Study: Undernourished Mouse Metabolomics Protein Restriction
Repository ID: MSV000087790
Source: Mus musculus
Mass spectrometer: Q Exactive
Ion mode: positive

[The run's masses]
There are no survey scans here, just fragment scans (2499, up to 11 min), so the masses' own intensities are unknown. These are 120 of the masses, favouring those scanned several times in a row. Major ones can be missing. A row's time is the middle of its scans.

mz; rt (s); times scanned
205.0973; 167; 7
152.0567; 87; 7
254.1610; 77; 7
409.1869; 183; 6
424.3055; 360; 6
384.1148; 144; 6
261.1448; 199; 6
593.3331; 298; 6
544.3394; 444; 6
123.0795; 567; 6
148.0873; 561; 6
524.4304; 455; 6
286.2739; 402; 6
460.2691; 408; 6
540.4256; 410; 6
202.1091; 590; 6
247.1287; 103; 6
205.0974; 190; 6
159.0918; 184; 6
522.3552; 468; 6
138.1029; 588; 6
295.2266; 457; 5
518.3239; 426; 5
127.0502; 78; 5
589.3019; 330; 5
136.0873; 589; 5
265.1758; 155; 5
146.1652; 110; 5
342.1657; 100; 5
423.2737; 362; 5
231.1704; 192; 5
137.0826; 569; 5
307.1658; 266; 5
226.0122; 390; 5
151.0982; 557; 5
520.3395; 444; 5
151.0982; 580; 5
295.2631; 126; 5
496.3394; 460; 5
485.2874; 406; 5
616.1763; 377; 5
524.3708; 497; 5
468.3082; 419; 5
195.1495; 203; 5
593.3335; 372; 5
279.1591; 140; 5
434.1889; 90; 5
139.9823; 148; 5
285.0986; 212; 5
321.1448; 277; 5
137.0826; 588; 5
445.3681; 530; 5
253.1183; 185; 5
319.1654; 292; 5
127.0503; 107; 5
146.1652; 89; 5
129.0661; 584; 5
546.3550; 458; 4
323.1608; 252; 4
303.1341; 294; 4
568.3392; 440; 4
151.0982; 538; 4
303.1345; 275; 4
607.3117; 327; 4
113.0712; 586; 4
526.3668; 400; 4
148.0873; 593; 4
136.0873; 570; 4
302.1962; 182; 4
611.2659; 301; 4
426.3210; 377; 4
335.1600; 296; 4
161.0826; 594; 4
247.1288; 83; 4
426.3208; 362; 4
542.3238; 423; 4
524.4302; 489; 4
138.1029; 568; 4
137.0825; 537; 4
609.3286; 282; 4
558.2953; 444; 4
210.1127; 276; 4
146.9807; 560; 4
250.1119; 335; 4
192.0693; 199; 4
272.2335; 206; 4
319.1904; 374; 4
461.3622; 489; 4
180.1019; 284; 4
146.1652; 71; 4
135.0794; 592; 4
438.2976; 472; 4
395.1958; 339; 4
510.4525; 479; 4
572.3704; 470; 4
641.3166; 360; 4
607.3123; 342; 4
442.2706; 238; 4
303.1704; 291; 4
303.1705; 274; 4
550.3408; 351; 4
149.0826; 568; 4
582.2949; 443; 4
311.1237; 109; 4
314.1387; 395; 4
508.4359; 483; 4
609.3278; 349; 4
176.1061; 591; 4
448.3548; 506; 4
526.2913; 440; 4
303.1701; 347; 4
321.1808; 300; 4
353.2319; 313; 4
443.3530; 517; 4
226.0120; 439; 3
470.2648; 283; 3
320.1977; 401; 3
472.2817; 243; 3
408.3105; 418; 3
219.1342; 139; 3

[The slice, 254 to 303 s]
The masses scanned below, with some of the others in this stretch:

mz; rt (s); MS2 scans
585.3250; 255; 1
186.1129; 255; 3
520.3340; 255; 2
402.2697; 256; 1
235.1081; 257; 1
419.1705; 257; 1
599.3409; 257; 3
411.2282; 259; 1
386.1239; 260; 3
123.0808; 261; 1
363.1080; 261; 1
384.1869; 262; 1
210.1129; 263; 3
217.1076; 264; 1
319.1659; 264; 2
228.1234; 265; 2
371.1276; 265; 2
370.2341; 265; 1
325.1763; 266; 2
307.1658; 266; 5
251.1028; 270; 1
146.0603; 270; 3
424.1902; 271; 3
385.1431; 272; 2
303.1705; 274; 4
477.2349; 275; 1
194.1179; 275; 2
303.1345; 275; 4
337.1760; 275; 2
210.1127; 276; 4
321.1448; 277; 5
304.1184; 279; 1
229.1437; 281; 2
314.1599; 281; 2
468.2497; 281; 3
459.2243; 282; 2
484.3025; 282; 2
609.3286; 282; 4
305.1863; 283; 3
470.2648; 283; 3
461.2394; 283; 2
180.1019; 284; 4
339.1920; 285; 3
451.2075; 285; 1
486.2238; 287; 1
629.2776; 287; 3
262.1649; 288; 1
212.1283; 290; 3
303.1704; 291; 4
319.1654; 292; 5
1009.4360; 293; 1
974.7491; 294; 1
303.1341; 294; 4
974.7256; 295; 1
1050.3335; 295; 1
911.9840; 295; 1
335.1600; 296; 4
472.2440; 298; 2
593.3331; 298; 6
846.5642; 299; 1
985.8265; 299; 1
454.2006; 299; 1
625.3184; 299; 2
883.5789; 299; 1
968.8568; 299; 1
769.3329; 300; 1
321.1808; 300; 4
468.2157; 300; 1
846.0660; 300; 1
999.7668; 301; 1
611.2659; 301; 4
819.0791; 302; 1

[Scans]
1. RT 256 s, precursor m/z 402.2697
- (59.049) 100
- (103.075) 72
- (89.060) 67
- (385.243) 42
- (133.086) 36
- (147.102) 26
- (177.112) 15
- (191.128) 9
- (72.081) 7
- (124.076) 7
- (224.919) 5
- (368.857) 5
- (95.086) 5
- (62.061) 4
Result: [M+NH4]+ of C17H36O9; best candidate, uncertain: COCCOCCOCCOCCOCCOCCOCCOCCO. Likely class: Organooxygen compounds.
Fragment ions: 385.243 C17H37O9+ (NH3 lost); 191.128 C9H19O4+; 177.112 C8H17O4+; 147.102 C7H15O3+; 133.086 C6H13O3+; 103.075 C5H11O2+; 95.086 C7H11+; 89.060 C4H9O2+; 59.049 C3H7O+
Possible structures for C17H36O9 [M+NH4]+ (probability): 70% COCCOCCOCCOCCOCCOCCOCCOCCO; 30% none of these

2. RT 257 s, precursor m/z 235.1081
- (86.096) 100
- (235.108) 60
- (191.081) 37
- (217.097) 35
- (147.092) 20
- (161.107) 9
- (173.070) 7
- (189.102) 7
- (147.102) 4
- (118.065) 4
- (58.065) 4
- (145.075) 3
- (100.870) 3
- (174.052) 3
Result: Composition C12H15N2O3+; not identified further. This scan alone may not settle the call.

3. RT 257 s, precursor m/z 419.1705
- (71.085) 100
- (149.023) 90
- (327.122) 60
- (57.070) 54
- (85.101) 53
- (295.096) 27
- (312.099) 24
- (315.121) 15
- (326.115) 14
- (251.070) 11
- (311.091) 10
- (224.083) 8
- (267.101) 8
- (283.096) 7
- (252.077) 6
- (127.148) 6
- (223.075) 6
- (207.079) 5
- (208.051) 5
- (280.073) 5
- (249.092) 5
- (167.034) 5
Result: Low-mass fragments fit 127.148 C9H19+, 85.101 C6H13+, 71.085 C5H11+, 57.070 C4H9+. Candidate ion formulas, none certain: C23H23N4O4+, score 0.16. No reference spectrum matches.

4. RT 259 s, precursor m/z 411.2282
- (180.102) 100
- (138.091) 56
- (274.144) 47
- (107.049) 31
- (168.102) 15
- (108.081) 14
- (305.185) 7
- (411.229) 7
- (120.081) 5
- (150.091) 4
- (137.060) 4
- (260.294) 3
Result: Likely formula C24H30N2O4 ([M+H]+, ion C24H31N2O4+).
Fragment ions: 411.229 precursor; 305.185 C17H25N2O3+ (C7H6O lost); 274.144 C16H20NO3+ (C8H11NO lost); 180.102 C10H14NO2+; 168.102 C9H14NO2+; 150.091 C9H12NO+; 138.091 C8H12NO+; 120.081 C8H10N+; 108.081 C7H10N+; 107.049 C7H7O+

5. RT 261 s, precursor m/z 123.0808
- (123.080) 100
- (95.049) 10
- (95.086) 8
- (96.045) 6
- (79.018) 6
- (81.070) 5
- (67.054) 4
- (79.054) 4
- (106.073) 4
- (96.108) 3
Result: Likely formula C8H10O ([M+H]+, ion C8H11O+).
Fragment ions: 123.080 precursor; 95.086 C7H11+ (CO lost); 95.049 C6H7O+ (C2H4 lost); 81.070 C6H9+ (C2H2O lost); 79.054 C6H7+ (C2H4O lost); 79.018 C5H3O+ (C3H8 lost); 67.054 C5H7+ (C3H4O lost)
Possible structures for C8H10O [M+H]+ (probability): 6% 4-Ethylphenol, CCc1ccc(O)cc1; 3% 2-Phenylethanol, OCCc1ccccc1; 3% 2-Ethylphenol, CCc1ccccc1O; 88% none of these

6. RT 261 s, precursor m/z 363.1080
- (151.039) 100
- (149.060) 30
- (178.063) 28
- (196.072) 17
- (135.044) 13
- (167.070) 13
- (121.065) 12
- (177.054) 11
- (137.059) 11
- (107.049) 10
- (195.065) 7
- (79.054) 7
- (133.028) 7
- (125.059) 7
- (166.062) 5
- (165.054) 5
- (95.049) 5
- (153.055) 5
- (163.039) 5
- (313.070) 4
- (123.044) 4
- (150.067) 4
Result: Likely formula C18H18O8 ([M+H]+, ion C18H19O8+).
Fragment ions: 313.070 C17H13O6+; 196.072 C10H12O4+•; 195.065 C10H11O4+ (C8H8O4 lost); 178.063 C10H10O3+•; 177.054 C10H9O3+ (C8H10O5 lost); 167.070 C9H11O3+ (C9H8O5 lost); 165.054 C9H9O3+ (C9H10O5 lost); 163.039 C9H7O3+; 153.055 C8H9O3+; 151.039 C8H7O3+; 149.060 C9H9O2+; 137.059 C8H9O2+; 135.044 C8H7O2+; 133.028 C8H5O2+; 125.059 C7H9O2+; 123.044 C7H7O2+; 121.065 C8H9O+; 107.049 C7H7O+; 95.049 C6H7O+; 79.054 C6H7+
Possible structures for C18H18O8 [M+H]+ (probability): 18% COc1cc(C(=O)C(CO)Oc2ccc(C(=O)O)cc2OC)ccc1O (in silico); 82% none of these

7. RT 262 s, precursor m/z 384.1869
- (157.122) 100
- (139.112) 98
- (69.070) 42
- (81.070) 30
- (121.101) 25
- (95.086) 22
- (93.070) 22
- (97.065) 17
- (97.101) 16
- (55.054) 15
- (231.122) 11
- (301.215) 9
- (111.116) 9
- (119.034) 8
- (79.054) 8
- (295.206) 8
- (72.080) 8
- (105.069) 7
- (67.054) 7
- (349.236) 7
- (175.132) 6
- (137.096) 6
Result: Candidate ion formulas, none certain: C15H30NO10+, score 0.69. If C15H30NO10+: assigned product ions: 231.122 C11H19O5+, 175.132 C9H19O3+, 157.122 C9H17O2+, 139.112 C9H15O+, 137.096 C9H13O+, 121.101 C9H13+, 119.034 C4H7O4+, 111.116 C8H15+, 105.069 C8H9+, 97.101 C7H13+, 97.065 C6H9O+, 95.086 C7H11+, 93.070 C7H9+, 81.070 C6H9+, 79.054 C6H7+, 69.070 C5H9+, 67.054 C5H7+, 55.054 C4H7+. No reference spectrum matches.

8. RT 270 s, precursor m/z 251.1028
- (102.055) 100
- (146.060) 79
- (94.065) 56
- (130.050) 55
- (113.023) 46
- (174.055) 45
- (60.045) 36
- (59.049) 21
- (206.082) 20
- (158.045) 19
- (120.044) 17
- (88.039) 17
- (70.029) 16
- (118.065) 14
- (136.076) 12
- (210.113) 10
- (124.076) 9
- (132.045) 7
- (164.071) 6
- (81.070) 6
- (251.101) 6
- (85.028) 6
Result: Tentatively methyl 4-(2-aminophenyl)-2-formamido-4-oxobutanoate, COC(=O)C(CC(=O)c1ccccc1N)NC=O or a related isomer (C12H14N2O4, [M+H]+). Likely class: Carboxylic acids and derivatives.
Fragment ions: 251.101 precursor; 206.082 C11H12NO3+ (CH3NO lost); 174.055 C10H8NO2+ (C2H7NO2 lost); 164.071 C9H10NO2+ (C3H5NO2 lost); 158.045 C6H8NO4+ (C6H7N lost); 146.060 C9H8NO+ (C3H7NO3 lost); 136.076 C8H10NO+ (C4H5NO3 lost); 132.045 C8H6NO+ (C4H9NO3 lost); 130.050 C5H8NO3+ (C7H7NO lost); 124.076 C7H10NO+ (C5H5NO3 lost); 120.044 C7H6NO+ (C5H9NO3 lost); 118.065 C8H8N+ (C4H7NO4 lost); 113.023 C5H5O3+ (C7H10N2O lost); 102.055 C4H8NO2+ (C8H7NO2 lost); 94.065 C6H8N+ (C6H7NO4 lost); 88.039 C3H6NO2+ (C9H9NO2 lost); 85.028 C4H5O2+ (C8H10N2O2 lost); 81.070 C6H9+ (C6H6N2O4 lost); 70.029 C3H4NO+ (C9H11NO3 lost); 60.045 C2H6NO+ (C10H9NO3 lost); 59.049 C3H7O+ (C9H8N2O3 lost)
Possible structures for C12H14N2O4 [M+H]+ (probability): 34% methyl 4-(2-aminophenyl)-2-formamido-4-oxobutanoate, COC(=O)C(CC(=O)c1ccccc1N)NC=O; 66% none of these

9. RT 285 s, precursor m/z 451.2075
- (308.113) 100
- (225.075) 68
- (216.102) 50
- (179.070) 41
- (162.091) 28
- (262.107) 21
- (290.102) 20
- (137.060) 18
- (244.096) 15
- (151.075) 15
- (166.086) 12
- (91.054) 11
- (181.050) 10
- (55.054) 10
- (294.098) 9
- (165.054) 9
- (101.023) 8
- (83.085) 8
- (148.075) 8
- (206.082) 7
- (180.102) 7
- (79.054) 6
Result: Ion formula probably C22H31N2O8+.
Fragment ions: 308.113 C15H18NO6+ (C7H13NO2 lost); 294.098 C14H16NO6+ (C8H15NO2 lost); 290.102 C15H16NO5+ (C7H15NO3 lost); 262.107 C14H16NO4+ (C8H15NO4 lost); 244.096 C14H14NO3+; 225.075 C11H13O5+; 216.102 C13H14NO2+; 206.082 C11H12NO3+; 181.050 C9H9O4+; 180.102 C10H14NO2+; 179.070 C10H11O3+; 166.086 C9H12NO2+; 165.054 C9H9O3+; 162.091 C10H12NO+; 151.075 C9H11O2+; 148.075 C9H10NO+; 137.060 C8H9O2+; 101.023 C4H5O3+; 91.054 C7H7+; 83.085 C6H11+; 79.054 C6H7+; 55.054 C4H7+

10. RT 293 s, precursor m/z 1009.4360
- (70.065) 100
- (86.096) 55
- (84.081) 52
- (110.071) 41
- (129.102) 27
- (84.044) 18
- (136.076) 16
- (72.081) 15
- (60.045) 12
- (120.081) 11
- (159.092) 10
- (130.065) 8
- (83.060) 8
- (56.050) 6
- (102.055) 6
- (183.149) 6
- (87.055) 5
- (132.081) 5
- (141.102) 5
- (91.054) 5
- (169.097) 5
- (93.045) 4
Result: Low-mass fragments fit 159.092 C10H11N2+, 130.065 C9H8N+, 120.081 C8H10N+, 102.055 C4H8NO2+, 87.055 C3H7N2O+, 86.096 C5H12N+, 84.081 C5H10N+, 84.044 C4H6NO+, 83.060 C4H7N2+, 72.081 C4H10N+, 70.065 C4H8N+, 60.045 C2H6NO+, 56.050 C3H6N+. Often a marker: 86.096 (leucine or isoleucine immonium), 84.081 (lysine or pipecolate immonium), 84.044 (glutamate or glutamine fragment); isomers are possible. No confident formula. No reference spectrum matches.

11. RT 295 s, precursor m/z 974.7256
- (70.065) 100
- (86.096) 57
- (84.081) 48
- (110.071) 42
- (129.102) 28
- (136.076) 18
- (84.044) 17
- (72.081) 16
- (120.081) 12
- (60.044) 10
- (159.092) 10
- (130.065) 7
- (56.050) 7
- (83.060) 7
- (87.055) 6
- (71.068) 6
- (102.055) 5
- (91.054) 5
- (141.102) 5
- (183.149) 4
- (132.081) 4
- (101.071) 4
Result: Low-mass fragments fit 159.092 C10H11N2+, 130.065 C9H8N+, 120.081 C8H10N+, 102.055 C4H8NO2+, 91.054 C7H7+, 87.055 C3H7N2O+, 86.096 C5H12N+, 84.081 C5H10N+, 84.044 C4H6NO+, 83.060 C4H7N2+, 72.081 C4H10N+, 70.065 C4H8N+, 60.044 C2H6NO+, 56.050 C3H6N+. Often a marker: 86.096 (leucine or isoleucine immonium), 84.081 (lysine or pipecolate immonium), 84.044 (glutamate or glutamine fragment); isomers are possible. No confident formula. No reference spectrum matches.

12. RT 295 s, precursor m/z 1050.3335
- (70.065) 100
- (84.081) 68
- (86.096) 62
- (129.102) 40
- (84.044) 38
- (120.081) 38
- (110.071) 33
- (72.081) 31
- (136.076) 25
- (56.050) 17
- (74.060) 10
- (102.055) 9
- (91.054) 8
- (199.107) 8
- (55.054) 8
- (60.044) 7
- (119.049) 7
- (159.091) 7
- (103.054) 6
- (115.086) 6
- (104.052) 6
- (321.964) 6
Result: Low-mass fragments fit 159.091 C10H11N2+, 136.076 C8H10NO+, 120.081 C8H10N+, 115.086 C5H11N2O+, 103.054 C8H7+, 102.055 C4H8NO2+, 91.054 C7H7+, 86.096 C5H12N+, 84.081 C5H10N+, 84.044 C4H6NO+, 74.060 C3H8NO+, 72.081 C4H10N+, 70.065 C4H8N+, 60.044 C2H6NO+, 56.050 C3H6N+, 55.054 C4H7+. Often a marker: 136.076 (tyrosine immonium), 120.081 (phenylalanine immonium), 86.096 (leucine or isoleucine immonium); isomers are possible. No confident formula. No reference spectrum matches.

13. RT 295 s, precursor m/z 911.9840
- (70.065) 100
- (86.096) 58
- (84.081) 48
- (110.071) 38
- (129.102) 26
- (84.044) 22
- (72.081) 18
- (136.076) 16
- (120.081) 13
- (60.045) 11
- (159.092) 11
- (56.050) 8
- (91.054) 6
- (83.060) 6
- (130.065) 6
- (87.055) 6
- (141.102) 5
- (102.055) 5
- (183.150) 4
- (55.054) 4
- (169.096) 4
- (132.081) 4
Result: Low-mass fragments fit 159.092 C10H11N2+, 130.065 C9H8N+, 120.081 C8H10N+, 102.055 C4H8NO2+, 91.054 C7H7+, 87.055 C3H7N2O+, 86.096 C5H12N+, 84.081 C5H10N+, 84.044 C4H6NO+, 83.060 C4H7N2+, 72.081 C4H10N+, 70.065 C4H8N+, 60.045 C2H6NO+, 56.050 C3H6N+. Often a marker: 86.096 (leucine or isoleucine immonium), 84.081 (lysine or pipecolate immonium), 84.044 (glutamate or glutamine fragment); isomers are possible. No confident formula. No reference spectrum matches.

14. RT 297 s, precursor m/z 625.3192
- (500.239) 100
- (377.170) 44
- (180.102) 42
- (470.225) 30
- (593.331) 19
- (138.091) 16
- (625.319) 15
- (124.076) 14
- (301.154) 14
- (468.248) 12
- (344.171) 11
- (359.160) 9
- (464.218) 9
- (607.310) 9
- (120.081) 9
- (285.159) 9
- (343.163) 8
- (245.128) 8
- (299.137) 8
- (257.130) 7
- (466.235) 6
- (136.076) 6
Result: Likely formula C33H44N4O8 ([M+H]+, ion C33H45N4O8+). Likely class: Tetrapyrroles and derivatives. This scan alone may not settle the call.
Fragment ions: 625.319 precursor; 607.310 C33H43N4O7+ (H2O lost); 500.239 C26H34N3O7+ (C7H11NO lost); 468.248 C26H34N3O5+ (C7H11NO3 lost); 464.218 C26H30N3O5+ (C7H15NO3 lost); 377.170 C19H25N2O6+; 359.160 C19H23N2O5+; 344.171 C16H26NO7+; 301.154 C17H21N2O3+; 285.159 C17H21N2O2+; 257.130 C15H17N2O2+; 245.128 C14H17N2O2+; 180.102 C10H14NO2+; 138.091 C8H12NO+; 136.076 C8H10NO+; 124.076 C7H10NO+; 120.081 C8H10N+

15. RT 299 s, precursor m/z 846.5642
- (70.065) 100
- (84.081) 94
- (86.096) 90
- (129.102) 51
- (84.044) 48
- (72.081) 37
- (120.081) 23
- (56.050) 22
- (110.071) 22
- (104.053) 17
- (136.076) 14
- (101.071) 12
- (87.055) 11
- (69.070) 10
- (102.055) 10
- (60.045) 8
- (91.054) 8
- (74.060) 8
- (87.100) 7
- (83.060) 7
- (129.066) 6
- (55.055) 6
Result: Low-mass fragments fit 136.076 C8H10NO+, 129.066 C5H9N2O2+, 120.081 C8H10N+, 102.055 C4H8NO2+, 101.071 C4H9N2O+, 91.054 C7H7+, 87.055 C3H7N2O+, 86.096 C5H12N+, 84.081 C5H10N+, 84.044 C4H6NO+, 83.060 C4H7N2+, 74.060 C3H8NO+, 72.081 C4H10N+, 70.065 C4H8N+, 69.070 C5H9+, 60.045 C2H6NO+, 56.050 C3H6N+, 55.055 C4H7+. Often a marker: 120.081 (phenylalanine immonium), 86.096 (leucine or isoleucine immonium), 84.081 (lysine or pipecolate immonium); isomers are possible. No confident formula. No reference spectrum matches.

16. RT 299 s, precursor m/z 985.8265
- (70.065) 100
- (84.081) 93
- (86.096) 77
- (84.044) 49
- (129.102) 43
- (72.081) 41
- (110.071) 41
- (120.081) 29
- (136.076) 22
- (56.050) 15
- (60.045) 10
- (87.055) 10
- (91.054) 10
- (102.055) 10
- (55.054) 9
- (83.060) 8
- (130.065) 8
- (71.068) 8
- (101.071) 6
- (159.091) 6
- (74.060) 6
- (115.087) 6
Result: Low-mass fragments fit 159.091 C10H11N2+, 130.065 C9H8N+, 120.081 C8H10N+, 115.087 C5H11N2O+, 102.055 C4H8NO2+, 101.071 C4H9N2O+, 91.054 C7H7+, 87.055 C3H7N2O+, 86.096 C5H12N+, 84.081 C5H10N+, 84.044 C4H6NO+, 83.060 C4H7N2+, 74.060 C3H8NO+, 72.081 C4H10N+, 70.065 C4H8N+, 60.045 C2H6NO+, 56.050 C3H6N+, 55.054 C4H7+. Often a marker: 120.081 (phenylalanine immonium), 86.096 (leucine or isoleucine immonium), 84.081 (lysine or pipecolate immonium); isomers are possible. No confident formula. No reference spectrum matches.

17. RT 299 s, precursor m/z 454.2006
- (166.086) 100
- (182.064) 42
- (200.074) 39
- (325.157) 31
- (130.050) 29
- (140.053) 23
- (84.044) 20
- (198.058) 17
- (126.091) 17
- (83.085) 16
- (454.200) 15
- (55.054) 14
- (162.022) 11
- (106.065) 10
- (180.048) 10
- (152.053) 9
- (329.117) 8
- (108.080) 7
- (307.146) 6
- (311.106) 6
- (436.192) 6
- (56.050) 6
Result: Ion formula probably C21H32N3O6S+.
Fragment ions: 454.200 precursor; 436.192 C21H30N3O5S+ (H2O lost); 329.117 C14H21N2O5S+ (C7H11NO lost); 325.157 C16H25N2O3S+ (C5H7NO3 lost); 311.106 C14H19N2O4S+ (C7H13NO2 lost); 200.074 C9H14NO2S+; 198.058 C9H12NO2S+; 182.064 C9H12NOS+; 180.048 C9H10NOS+; 166.086 C9H12NO2+; 162.022 C5H8NO3S+; 152.053 C8H10NS+; 140.053 C7H10NS+; 130.050 C5H8NO3+; 126.091 C7H12NO+; 108.080 C7H10N+; 106.065 C7H8N+; 84.044 C4H6NO+; 83.085 C6H11+; 56.050 C3H6N+; 55.054 C4H7+

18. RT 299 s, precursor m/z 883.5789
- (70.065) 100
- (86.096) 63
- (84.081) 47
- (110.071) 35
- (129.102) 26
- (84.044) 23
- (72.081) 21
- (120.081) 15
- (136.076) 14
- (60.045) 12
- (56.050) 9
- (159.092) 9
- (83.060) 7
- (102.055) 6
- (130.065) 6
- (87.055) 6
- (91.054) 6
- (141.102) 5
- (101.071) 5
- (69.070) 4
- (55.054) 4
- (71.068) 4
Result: Low-mass fragments fit 159.092 C10H11N2+, 136.076 C8H10NO+, 130.065 C9H8N+, 120.081 C8H10N+, 102.055 C4H8NO2+, 91.054 C7H7+, 87.055 C3H7N2O+, 86.096 C5H12N+, 84.081 C5H10N+, 84.044 C4H6NO+, 83.060 C4H7N2+, 72.081 C4H10N+, 70.065 C4H8N+, 60.045 C2H6NO+, 56.050 C3H6N+. Often a marker: 86.096 (leucine or isoleucine immonium), 84.081 (lysine or pipecolate immonium), 84.044 (glutamate or glutamine fragment); isomers are possible. No confident formula. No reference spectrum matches.

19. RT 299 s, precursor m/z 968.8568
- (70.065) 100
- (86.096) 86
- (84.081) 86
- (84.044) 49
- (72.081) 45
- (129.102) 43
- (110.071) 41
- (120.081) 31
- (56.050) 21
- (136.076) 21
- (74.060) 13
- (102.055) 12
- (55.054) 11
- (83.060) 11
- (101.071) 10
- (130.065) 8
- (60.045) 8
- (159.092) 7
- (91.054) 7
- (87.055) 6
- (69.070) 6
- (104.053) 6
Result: Low-mass fragments fit 136.076 C8H10NO+, 130.065 C9H8N+, 120.081 C8H10N+, 102.055 C4H8NO2+, 101.071 C4H9N2O+, 91.054 C7H7+, 87.055 C3H7N2O+, 86.096 C5H12N+, 84.081 C5H10N+, 84.044 C4H6NO+, 83.060 C4H7N2+, 74.060 C3H8NO+, 72.081 C4H10N+, 70.065 C4H8N+, 69.070 C5H9+, 60.045 C2H6NO+, 56.050 C3H6N+, 55.054 C4H7+. Often a marker: 136.076 (tyrosine immonium), 120.081 (phenylalanine immonium), 86.096 (leucine or isoleucine immonium); isomers are possible. No confident formula. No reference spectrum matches.

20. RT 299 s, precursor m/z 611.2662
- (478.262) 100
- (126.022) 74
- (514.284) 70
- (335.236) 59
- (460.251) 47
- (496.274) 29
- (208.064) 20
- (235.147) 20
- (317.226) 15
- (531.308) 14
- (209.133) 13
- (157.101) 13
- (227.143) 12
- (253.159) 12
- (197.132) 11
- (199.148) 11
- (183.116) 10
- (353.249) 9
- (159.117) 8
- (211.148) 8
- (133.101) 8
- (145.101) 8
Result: Likely formula C26H43NO10S2 ([M+NH4]+, ion C26H47N2O10S2+).
Fragment ions: 531.308 C26H47N2O7S+ (SO3 lost); 514.284 C26H44NO7S+ (H3NO3S lost); 496.274 C23H46NO6S2+ (C3HNO4 lost); 460.251 C23H40O7S+•; 227.143 C16H19O+; 211.148 C16H19+; 208.064 C7H14NO4S+; 199.148 C15H19+; 197.132 C15H17+; 183.116 C14H15+; 159.117 C12H15+; 157.101 C12H13+; 145.101 C11H13+; 133.101 C10H13+; 126.022 C2H8NO3S+
Possible structures for C26H43NO10S2 [M+NH4]+ (probability): 6% CC(CCC(=O)NCCS(=O)(=O)O)C1CCC2C3C(=O)CC4CC(OS(=O)(=O)O)CCC4(C)C3CC(O)C12C (in silico); 4% CC(CCC(=O)NCCS(=O)(=O)O)C1CCC2C3C(OS(=O)(=O)O)CC4CC(=O)CCC4(C)C3CC(O)C12C (in silico); 90% none of these

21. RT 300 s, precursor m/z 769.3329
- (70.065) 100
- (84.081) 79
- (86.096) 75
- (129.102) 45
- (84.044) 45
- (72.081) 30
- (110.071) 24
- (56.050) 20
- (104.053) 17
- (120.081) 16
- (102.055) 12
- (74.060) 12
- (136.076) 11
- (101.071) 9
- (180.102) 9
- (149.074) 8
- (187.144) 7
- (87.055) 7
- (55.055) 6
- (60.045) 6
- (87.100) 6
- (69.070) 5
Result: Low-mass fragments fit 136.076 C8H10NO+, 120.081 C8H10N+, 102.055 C4H8NO2+, 101.071 C4H9N2O+, 87.055 C3H7N2O+, 86.096 C5H12N+, 84.081 C5H10N+, 84.044 C4H6NO+, 74.060 C3H8NO+, 72.081 C4H10N+, 70.065 C4H8N+, 69.070 C5H9+, 60.045 C2H6NO+, 56.050 C3H6N+, 55.055 C4H7+. Often a marker: 120.081 (phenylalanine immonium), 86.096 (leucine or isoleucine immonium), 84.081 (lysine or pipecolate immonium); isomers are possible. No confident formula. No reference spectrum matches.

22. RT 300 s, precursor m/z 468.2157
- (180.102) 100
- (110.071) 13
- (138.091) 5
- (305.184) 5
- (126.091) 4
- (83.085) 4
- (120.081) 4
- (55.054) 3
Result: Candidate ion formulas, none certain: C22H34N3O6S+, score 0.09. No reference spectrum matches.

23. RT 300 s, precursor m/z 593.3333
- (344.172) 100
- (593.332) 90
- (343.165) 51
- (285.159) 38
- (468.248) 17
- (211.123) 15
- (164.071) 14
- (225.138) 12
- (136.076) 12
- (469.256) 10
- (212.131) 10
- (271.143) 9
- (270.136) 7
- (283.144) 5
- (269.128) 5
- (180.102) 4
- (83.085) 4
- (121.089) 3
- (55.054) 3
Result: Likely formula C33H44N4O6 ([M+H]+, ion C33H45N4O6+). Likely class: Tetrapyrroles and derivatives.
Fragment ions: 593.332 precursor; 469.256 C28H37O6+ (C5H8N4 lost); 468.248 C26H34N3O5+ (C7H11NO lost); 344.172 C19H24N2O4+•; 343.165 C19H23N2O4+; 285.159 C17H21N2O2+; 283.144 C17H19N2O2+; 271.143 C16H19N2O2+; 269.128 C16H17N2O2+; 225.138 C15H17N2+; 211.123 C14H15N2+; 180.102 C10H14NO2+; 164.071 C9H10NO2+; 136.076 C8H10NO+
Possible structures for C33H44N4O6 [M+H]+ (probability): 17% CCC1=C(C)C(CC2=NC(=Cc3[nH]c(CC4NC(=O)C(C)C4CC)c(C)c3CCC(=O)O)C(CCC(=O)O)=C2C)NC1=O (in silico); 83% none of these

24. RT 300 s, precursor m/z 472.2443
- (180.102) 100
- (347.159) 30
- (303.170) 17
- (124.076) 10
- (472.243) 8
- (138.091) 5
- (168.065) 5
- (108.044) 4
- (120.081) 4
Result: Ion formula probably C25H34N3O6+. This scan alone may not settle the call.
Fragment ions: 472.243 precursor; 347.159 C18H23N2O5+ (C7H11NO lost); 303.170 C17H23N2O3+ (C8H11NO3 lost); 180.102 C10H14NO2+; 168.065 C8H10NO3+; 138.091 C8H12NO+; 124.076 C7H10NO+; 108.044 C6H6NO+

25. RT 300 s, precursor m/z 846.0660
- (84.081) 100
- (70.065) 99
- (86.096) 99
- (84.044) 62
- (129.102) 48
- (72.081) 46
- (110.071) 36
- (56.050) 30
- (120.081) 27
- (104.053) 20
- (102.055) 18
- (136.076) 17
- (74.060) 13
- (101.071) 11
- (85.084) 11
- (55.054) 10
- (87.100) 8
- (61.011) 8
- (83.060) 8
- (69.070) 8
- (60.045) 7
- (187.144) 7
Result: Low-mass fragments fit 136.076 C8H10NO+, 120.081 C8H10N+, 102.055 C4H8NO2+, 101.071 C4H9N2O+, 86.096 C5H12N+, 84.081 C5H10N+, 84.044 C4H6NO+, 83.060 C4H7N2+, 74.060 C3H8NO+, 72.081 C4H10N+, 70.065 C4H8N+, 69.070 C5H9+, 60.045 C2H6NO+, 56.050 C3H6N+, 55.054 C4H7+. Often a marker: 136.076 (tyrosine immonium), 120.081 (phenylalanine immonium), 86.096 (leucine or isoleucine immonium); isomers are possible. No confident formula. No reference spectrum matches.

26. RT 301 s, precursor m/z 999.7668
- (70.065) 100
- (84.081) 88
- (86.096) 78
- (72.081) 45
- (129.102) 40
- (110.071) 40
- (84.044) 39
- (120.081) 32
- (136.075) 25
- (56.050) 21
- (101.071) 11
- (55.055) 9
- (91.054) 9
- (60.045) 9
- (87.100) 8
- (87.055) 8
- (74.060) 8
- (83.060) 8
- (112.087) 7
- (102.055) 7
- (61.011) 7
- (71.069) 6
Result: Low-mass fragments fit 120.081 C8H10N+, 102.055 C4H8NO2+, 101.071 C4H9N2O+, 91.054 C7H7+, 87.055 C3H7N2O+, 86.096 C5H12N+, 84.081 C5H10N+, 84.044 C4H6NO+, 83.060 C4H7N2+, 74.060 C3H8NO+, 72.081 C4H10N+, 70.065 C4H8N+, 60.045 C2H6NO+, 56.050 C3H6N+, 55.055 C4H7+. Often a marker: 120.081 (phenylalanine immonium), 86.096 (leucine or isoleucine immonium), 84.081 (lysine or pipecolate immonium); isomers are possible. No confident formula. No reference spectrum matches.

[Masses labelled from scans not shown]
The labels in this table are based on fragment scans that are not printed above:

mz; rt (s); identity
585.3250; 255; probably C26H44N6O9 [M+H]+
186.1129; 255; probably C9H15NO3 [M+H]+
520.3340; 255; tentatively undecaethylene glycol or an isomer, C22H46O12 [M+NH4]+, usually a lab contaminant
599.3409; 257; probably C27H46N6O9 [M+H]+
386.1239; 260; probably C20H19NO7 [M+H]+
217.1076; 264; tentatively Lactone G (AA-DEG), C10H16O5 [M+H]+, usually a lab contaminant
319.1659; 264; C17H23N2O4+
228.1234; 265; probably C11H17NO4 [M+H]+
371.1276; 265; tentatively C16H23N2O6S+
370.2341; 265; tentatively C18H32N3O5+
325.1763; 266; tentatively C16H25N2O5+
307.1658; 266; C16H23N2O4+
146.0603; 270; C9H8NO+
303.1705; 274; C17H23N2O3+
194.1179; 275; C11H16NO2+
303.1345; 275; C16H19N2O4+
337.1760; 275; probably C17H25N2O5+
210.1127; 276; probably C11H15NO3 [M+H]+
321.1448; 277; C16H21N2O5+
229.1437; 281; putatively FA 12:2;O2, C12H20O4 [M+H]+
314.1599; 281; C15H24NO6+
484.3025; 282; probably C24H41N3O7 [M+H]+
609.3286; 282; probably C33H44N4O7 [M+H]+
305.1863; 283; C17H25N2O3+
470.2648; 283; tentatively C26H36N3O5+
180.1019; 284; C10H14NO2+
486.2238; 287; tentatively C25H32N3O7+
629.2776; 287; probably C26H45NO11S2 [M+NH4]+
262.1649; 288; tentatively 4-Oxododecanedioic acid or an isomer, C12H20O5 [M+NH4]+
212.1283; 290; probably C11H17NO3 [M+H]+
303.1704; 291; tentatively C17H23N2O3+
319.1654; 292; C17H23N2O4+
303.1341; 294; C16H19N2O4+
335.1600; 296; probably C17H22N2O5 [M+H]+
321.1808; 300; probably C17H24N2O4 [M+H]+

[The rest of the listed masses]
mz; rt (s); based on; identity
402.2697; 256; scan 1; tentatively COCCOCCOCCOCCOCCOCCOCCOCCO, C17H36O9 [M+NH4]+, usually a lab contaminant
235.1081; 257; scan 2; probably C12H15N2O3+
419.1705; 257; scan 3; no label
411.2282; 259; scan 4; probably C24H30N2O4 [M+H]+
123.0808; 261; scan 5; probably C8H10O [M+H]+
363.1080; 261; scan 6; probably C18H18O8 [M+H]+
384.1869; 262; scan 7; no label
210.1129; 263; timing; probably [M+H-H2O]+ of the molecule that gives 228.1234 (C11H17NO4)
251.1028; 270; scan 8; tentatively methyl 4-(2-aminophenyl)-2-formamido-4-oxobutanoate or an isomer, C12H14N2O4 [M+H]+
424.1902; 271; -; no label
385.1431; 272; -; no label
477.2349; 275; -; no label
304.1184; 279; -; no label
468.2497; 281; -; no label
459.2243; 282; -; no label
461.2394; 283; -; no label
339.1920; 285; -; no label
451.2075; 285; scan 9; tentatively C22H31N2O8+
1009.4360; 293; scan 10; no label
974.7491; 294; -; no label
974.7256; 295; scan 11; no label
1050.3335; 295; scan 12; no label
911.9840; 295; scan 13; no label
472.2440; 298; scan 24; tentatively C25H34N3O6+
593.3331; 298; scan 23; probably C33H44N4O6 [M+H]+
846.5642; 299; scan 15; no label
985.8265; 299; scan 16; no label
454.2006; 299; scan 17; tentatively C21H32N3O6S+
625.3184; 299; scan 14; probably C33H44N4O8 [M+H]+
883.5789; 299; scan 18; no label
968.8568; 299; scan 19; no label
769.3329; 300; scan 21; no label
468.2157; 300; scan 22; no label
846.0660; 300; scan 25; no label
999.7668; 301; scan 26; no label
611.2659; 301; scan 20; probably C26H43NO10S2 [M+NH4]+
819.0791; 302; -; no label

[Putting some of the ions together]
- At 265 s, 2 masses probably come from one molecule, C11H17NO4: 228.1234 [M+H]+ and 210.1129 [M+H-H2O]+.